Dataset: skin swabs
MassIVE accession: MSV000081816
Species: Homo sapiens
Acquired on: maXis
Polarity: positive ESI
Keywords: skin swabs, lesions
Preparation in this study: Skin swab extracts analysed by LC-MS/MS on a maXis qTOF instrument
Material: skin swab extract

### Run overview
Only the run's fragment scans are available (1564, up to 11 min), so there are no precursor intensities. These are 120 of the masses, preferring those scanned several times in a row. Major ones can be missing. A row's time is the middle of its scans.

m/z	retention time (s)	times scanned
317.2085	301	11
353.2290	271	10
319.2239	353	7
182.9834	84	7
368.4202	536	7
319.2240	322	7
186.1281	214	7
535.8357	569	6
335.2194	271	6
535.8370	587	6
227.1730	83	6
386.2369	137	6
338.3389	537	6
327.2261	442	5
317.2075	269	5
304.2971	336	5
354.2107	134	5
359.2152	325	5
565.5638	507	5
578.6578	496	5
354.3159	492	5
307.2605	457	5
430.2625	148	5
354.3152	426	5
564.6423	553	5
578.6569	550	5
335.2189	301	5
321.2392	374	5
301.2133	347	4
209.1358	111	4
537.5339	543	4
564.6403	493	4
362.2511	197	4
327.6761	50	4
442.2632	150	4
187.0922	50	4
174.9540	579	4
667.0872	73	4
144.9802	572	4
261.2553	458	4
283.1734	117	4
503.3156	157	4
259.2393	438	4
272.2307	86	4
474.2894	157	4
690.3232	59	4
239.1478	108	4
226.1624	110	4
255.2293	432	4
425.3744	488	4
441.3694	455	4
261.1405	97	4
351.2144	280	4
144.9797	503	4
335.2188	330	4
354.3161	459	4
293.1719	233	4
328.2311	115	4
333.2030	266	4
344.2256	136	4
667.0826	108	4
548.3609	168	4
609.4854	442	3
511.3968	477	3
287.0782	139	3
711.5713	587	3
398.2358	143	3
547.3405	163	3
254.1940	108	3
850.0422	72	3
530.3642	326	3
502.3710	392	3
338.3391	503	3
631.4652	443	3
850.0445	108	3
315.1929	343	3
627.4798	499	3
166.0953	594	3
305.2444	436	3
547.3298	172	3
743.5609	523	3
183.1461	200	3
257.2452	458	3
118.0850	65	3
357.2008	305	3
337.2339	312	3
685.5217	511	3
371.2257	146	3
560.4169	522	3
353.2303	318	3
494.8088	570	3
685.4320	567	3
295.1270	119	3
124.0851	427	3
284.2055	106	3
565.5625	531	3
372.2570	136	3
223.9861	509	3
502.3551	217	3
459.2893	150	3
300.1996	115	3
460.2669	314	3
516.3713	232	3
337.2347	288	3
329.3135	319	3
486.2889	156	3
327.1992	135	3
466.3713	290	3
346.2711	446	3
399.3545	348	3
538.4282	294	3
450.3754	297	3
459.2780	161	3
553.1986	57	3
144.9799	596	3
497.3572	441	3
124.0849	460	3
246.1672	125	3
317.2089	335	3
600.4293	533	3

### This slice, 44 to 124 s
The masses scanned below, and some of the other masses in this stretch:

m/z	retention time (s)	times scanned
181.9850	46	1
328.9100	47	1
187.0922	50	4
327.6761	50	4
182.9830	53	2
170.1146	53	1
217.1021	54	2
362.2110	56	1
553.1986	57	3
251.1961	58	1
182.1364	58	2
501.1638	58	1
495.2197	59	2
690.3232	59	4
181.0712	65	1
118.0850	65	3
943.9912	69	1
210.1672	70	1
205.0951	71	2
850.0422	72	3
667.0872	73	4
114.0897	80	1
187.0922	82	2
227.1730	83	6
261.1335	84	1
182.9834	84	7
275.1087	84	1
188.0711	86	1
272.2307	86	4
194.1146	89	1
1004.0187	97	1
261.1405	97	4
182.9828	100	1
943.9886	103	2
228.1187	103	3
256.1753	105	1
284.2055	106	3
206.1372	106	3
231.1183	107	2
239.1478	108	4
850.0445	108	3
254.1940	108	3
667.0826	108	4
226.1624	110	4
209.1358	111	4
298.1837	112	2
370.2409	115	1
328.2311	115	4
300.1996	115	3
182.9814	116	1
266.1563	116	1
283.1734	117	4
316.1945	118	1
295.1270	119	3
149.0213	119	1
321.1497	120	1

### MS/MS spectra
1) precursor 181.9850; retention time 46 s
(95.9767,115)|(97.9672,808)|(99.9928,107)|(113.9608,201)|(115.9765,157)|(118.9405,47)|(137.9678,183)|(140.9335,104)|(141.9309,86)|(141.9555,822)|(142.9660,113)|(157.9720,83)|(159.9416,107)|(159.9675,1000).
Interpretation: Reads as inorganic or metal-containing ion. This scan alone may not settle the call. Confidence 0.73.

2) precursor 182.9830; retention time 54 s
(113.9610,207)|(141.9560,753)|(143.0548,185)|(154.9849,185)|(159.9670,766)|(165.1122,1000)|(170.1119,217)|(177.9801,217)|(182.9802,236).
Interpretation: Reads as inorganic or metal-containing ion. Confidence 0.80.

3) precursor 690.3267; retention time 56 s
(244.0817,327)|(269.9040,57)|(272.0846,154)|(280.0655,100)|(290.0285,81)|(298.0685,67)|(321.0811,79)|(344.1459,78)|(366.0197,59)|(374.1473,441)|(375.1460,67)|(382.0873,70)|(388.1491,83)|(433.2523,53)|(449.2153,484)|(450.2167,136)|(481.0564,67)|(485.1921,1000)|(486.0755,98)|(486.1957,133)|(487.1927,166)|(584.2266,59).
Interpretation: Formula candidates: C39H48NO10+, score 0.10.

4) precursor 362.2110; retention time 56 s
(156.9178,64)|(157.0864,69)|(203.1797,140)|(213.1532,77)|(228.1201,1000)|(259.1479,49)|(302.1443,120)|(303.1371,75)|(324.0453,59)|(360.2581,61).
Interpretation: Formula candidates: C16H32N3O4S+, score 0.11.

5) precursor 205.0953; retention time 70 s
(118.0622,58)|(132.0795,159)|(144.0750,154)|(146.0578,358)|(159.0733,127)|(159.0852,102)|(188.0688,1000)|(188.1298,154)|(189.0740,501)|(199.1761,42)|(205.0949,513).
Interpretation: Neutral losses: NH3 to 188.0688. Composition C11H13N2O2+; not identified further. This scan alone may not settle the call.

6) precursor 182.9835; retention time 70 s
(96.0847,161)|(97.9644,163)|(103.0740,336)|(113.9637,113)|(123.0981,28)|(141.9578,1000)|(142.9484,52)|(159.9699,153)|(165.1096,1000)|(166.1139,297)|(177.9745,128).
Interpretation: Reads as inorganic or metal-containing ion. Confidence 0.80.

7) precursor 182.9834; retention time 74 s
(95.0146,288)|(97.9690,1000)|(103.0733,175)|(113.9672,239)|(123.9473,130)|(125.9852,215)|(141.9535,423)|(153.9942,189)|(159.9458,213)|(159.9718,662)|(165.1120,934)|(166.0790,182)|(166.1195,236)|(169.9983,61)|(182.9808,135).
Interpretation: Reads as inorganic or metal-containing ion. This scan alone may not settle the call. Confidence 0.78.

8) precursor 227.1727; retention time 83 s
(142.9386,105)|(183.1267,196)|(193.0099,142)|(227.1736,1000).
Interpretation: Best ion formula, uncertain: C12H23N2O2+. This scan alone may not settle the call.

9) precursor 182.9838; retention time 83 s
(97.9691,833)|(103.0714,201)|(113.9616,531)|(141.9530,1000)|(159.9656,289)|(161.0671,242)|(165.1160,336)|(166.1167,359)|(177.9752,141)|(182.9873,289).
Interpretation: Reads as inorganic or metal-containing ion. Confidence 0.80.

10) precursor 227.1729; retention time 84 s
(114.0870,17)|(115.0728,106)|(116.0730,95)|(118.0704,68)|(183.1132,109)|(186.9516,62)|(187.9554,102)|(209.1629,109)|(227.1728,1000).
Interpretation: Neutral losses: H2O to 209.1629. Best ion formula, uncertain: C12H23N2O2+. This scan alone may not settle the call.

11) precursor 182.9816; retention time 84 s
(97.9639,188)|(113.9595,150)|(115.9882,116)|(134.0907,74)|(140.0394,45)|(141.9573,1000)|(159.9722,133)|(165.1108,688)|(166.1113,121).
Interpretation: Reads as inorganic or metal-containing ion. Confidence 0.80.

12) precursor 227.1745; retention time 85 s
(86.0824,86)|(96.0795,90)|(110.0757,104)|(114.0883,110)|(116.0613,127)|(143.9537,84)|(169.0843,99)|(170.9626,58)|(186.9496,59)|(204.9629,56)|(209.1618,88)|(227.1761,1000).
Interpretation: Best ion formula, uncertain: C12H23N2O2+. This scan alone may not settle the call.

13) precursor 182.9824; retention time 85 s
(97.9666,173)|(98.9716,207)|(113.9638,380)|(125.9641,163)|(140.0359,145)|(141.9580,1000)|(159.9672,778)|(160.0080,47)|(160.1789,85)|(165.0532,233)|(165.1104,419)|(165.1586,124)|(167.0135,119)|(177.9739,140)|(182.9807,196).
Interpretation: Reads as inorganic or metal-containing ion. This scan alone may not settle the call. Confidence 0.78.

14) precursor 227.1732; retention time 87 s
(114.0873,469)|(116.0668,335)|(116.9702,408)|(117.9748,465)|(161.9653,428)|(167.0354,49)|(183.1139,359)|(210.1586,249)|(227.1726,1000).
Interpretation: Best ion formula, uncertain: C12H23N2O2+. This scan alone may not settle the call. Much of the strong signal is not assigned to this ion.

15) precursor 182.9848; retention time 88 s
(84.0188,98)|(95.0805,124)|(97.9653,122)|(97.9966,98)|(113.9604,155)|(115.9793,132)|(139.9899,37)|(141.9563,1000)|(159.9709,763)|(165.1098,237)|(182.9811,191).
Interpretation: Reads as inorganic or metal-containing ion. Confidence 0.80.

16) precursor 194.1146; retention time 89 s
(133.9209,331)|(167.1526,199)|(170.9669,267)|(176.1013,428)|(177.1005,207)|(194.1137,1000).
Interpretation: Composition C9H17NNaO2+; not identified further. Another ion of the same compound would help confirm this.

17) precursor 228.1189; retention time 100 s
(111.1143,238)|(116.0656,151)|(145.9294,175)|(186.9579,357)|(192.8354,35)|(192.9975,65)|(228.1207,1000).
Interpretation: Composition C9H19NNaO4+; not identified further. Another ion of the same compound would help confirm this.

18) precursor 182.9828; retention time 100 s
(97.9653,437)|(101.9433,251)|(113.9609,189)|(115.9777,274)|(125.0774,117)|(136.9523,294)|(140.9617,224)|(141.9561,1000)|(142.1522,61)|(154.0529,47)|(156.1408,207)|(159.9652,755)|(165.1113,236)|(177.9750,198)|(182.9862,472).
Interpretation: Reads as inorganic or metal-containing ion. Confidence 0.80.

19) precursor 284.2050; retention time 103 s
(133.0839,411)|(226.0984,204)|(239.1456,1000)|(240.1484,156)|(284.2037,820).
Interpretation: Neutral losses: C2H7N to 239.1456. Composition C12H30NO6+; not identified further. This scan alone may not settle the call.

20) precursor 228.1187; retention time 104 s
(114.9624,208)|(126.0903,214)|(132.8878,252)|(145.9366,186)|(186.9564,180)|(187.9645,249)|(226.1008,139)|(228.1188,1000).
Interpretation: Best ion formula, uncertain: C9H19NNaO4+. Another ion of the same compound would help confirm this.

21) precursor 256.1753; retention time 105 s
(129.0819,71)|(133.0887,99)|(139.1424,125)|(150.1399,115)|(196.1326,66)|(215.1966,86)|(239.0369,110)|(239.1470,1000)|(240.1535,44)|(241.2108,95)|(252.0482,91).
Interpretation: Neutral losses: NH3 to 239.1470. Likely pentaethylene glycol, OCCOCCOCCOCCOCCO (C10H22O6, [M+NH4]+). This scan alone may not settle the call. Confidence 0.80.
Structure candidates for C10H22O6 [M+NH4]+, most likely first: 0.80 pentaethylene glycol, OCCOCCOCCOCCOCCO; 0.20 something else

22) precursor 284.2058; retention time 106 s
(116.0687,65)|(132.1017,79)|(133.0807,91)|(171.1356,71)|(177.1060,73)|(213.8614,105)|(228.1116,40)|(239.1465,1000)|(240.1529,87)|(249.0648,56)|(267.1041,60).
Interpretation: Neutral losses: C2H7N to 239.1465. Ion C12H30NO6+, likely [M+NH4]+ of C12H26O6; structure open. Confidence 0.85. Likely class: Organooxygen compounds. This scan alone may not settle the call.
Structure candidates for C12H26O6 [M+NH4]+, most likely first: 0.44 3,6,9,12,15-Pentaoxaheptadecan-1-ol, CCOCCOCCOCCOCCOCCO; 0.56 something else

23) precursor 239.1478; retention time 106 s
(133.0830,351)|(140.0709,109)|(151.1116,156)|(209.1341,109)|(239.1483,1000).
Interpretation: Elutes with scan 21, and the two masses fit one molecule, C10H22O6, as [M+NH4]+ there and [M+H]+ here. So this ion is probably C10H23O6+.

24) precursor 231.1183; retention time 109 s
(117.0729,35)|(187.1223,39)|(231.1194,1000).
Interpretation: Best ion formula, uncertain: C9H20NaO5+. Another ion of the same compound would help confirm this.

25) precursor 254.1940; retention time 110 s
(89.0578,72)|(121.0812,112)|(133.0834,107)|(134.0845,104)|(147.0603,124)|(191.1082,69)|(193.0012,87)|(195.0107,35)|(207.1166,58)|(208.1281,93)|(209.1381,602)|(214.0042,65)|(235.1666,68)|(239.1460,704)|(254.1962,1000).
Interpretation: Neutral losses: C2H7N to 209.1381.

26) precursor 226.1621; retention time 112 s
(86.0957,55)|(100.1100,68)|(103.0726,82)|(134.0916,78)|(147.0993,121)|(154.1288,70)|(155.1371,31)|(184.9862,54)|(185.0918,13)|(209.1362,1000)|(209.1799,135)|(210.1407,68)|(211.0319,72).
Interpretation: Neutral losses: NH3 to 209.1362. Fragments with one fitting formula: 100.1100 C6H14N+, 86.0957 C5H12N+. Formula candidates: C13H24NS+, score 0.26.

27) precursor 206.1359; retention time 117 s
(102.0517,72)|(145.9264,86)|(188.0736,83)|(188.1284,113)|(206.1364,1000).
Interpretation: Composition C9H20NO4+; not identified further. This scan alone may not settle the call.

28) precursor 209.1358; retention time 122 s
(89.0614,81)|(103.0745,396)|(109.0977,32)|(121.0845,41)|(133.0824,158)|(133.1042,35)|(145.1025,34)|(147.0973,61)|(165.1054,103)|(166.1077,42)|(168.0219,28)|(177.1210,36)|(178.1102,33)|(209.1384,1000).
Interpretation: Likely COCCOCCOCCOCCO (C9H20O5, [M+H]+). Confidence 0.72.
Structure candidates for C9H20O5 [M+H]+, most likely first: 0.72 COCCOCCOCCOCCO; 0.28 something else

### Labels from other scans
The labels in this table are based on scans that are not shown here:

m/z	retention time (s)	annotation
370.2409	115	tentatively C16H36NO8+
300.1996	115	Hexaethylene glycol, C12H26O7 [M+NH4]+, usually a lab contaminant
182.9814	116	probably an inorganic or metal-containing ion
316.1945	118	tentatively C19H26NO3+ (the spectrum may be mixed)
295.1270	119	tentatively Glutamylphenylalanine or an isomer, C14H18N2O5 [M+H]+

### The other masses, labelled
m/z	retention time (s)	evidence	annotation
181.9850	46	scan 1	probably an inorganic or metal-containing ion
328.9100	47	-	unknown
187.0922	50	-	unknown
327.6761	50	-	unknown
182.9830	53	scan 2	probably an inorganic or metal-containing ion
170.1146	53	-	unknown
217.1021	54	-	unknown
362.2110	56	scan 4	unknown
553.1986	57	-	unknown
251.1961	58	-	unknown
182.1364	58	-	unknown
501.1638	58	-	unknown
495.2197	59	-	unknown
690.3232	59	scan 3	unknown
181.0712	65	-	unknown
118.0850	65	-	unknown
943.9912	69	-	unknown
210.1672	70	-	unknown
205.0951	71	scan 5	probably C11H13N2O2+
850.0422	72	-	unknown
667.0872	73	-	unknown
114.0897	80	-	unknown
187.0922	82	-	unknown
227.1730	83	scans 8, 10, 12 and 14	tentatively C12H23N2O2+
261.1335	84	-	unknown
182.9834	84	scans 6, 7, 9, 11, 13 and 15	probably an inorganic or metal-containing ion
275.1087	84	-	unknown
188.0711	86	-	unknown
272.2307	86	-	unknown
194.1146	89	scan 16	probably C9H17NNaO2+
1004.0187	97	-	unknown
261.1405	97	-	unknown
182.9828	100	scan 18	probably an inorganic or metal-containing ion
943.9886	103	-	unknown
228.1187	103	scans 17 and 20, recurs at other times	probably C9H19NNaO4+ (perhaps background, or a peak's tail)
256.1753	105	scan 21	likely pentaethylene glycol, C10H22O6 [M+NH4]+, usually a lab contaminant
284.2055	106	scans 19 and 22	probably C12H26O6 [M+NH4]+
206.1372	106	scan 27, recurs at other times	probably C9H20NO4+ (perhaps background, or a peak's tail)
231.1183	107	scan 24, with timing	probably [M+Na]+ of the molecule that gives 209.1358 (likely COCCOCCOCCOCCO), usually a lab contaminant
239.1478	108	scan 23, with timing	probably [M+H]+ of the molecule that gives 256.1753 (likely pentaethylene glycol), usually a lab contaminant
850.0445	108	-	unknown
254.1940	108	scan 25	unknown
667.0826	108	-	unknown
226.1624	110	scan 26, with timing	probably [M+NH4]+ of the molecule that gives 209.1358 (likely COCCOCCOCCOCCO), usually a lab contaminant
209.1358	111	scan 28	likely COCCOCCOCCOCCO, C9H20O5 [M+H]+, usually a lab contaminant
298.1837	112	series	likely a PEG-type polymer or detergent, one of a series with steps of C2H4O
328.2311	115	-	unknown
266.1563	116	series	likely a PEG-type polymer or detergent, one of a series with steps of C2H4O
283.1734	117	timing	probably [M+H]+ of the molecule that gives 300.1996 (Hexaethylene glycol), usually a lab contaminant
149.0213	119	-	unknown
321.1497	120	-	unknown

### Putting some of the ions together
- At 105 s, 2 masses probably come from one molecule, likely pentaethylene glycol (C10H22O6), usually a lab contaminant: 256.1753 [M+NH4]+ and 239.1478 [M+H]+.
- At 111 s, 3 masses probably come from one molecule, likely COCCOCCOCCOCCO (C9H20O5), usually a lab contaminant: 209.1358 [M+H]+, 231.1183 [M+Na]+ and 226.1624 [M+NH4]+.
- At 115 s, 2 masses probably come from one molecule, Hexaethylene glycol (C12H26O7), usually a lab contaminant: 300.1996 [M+NH4]+ and 283.1734 [M+H]+.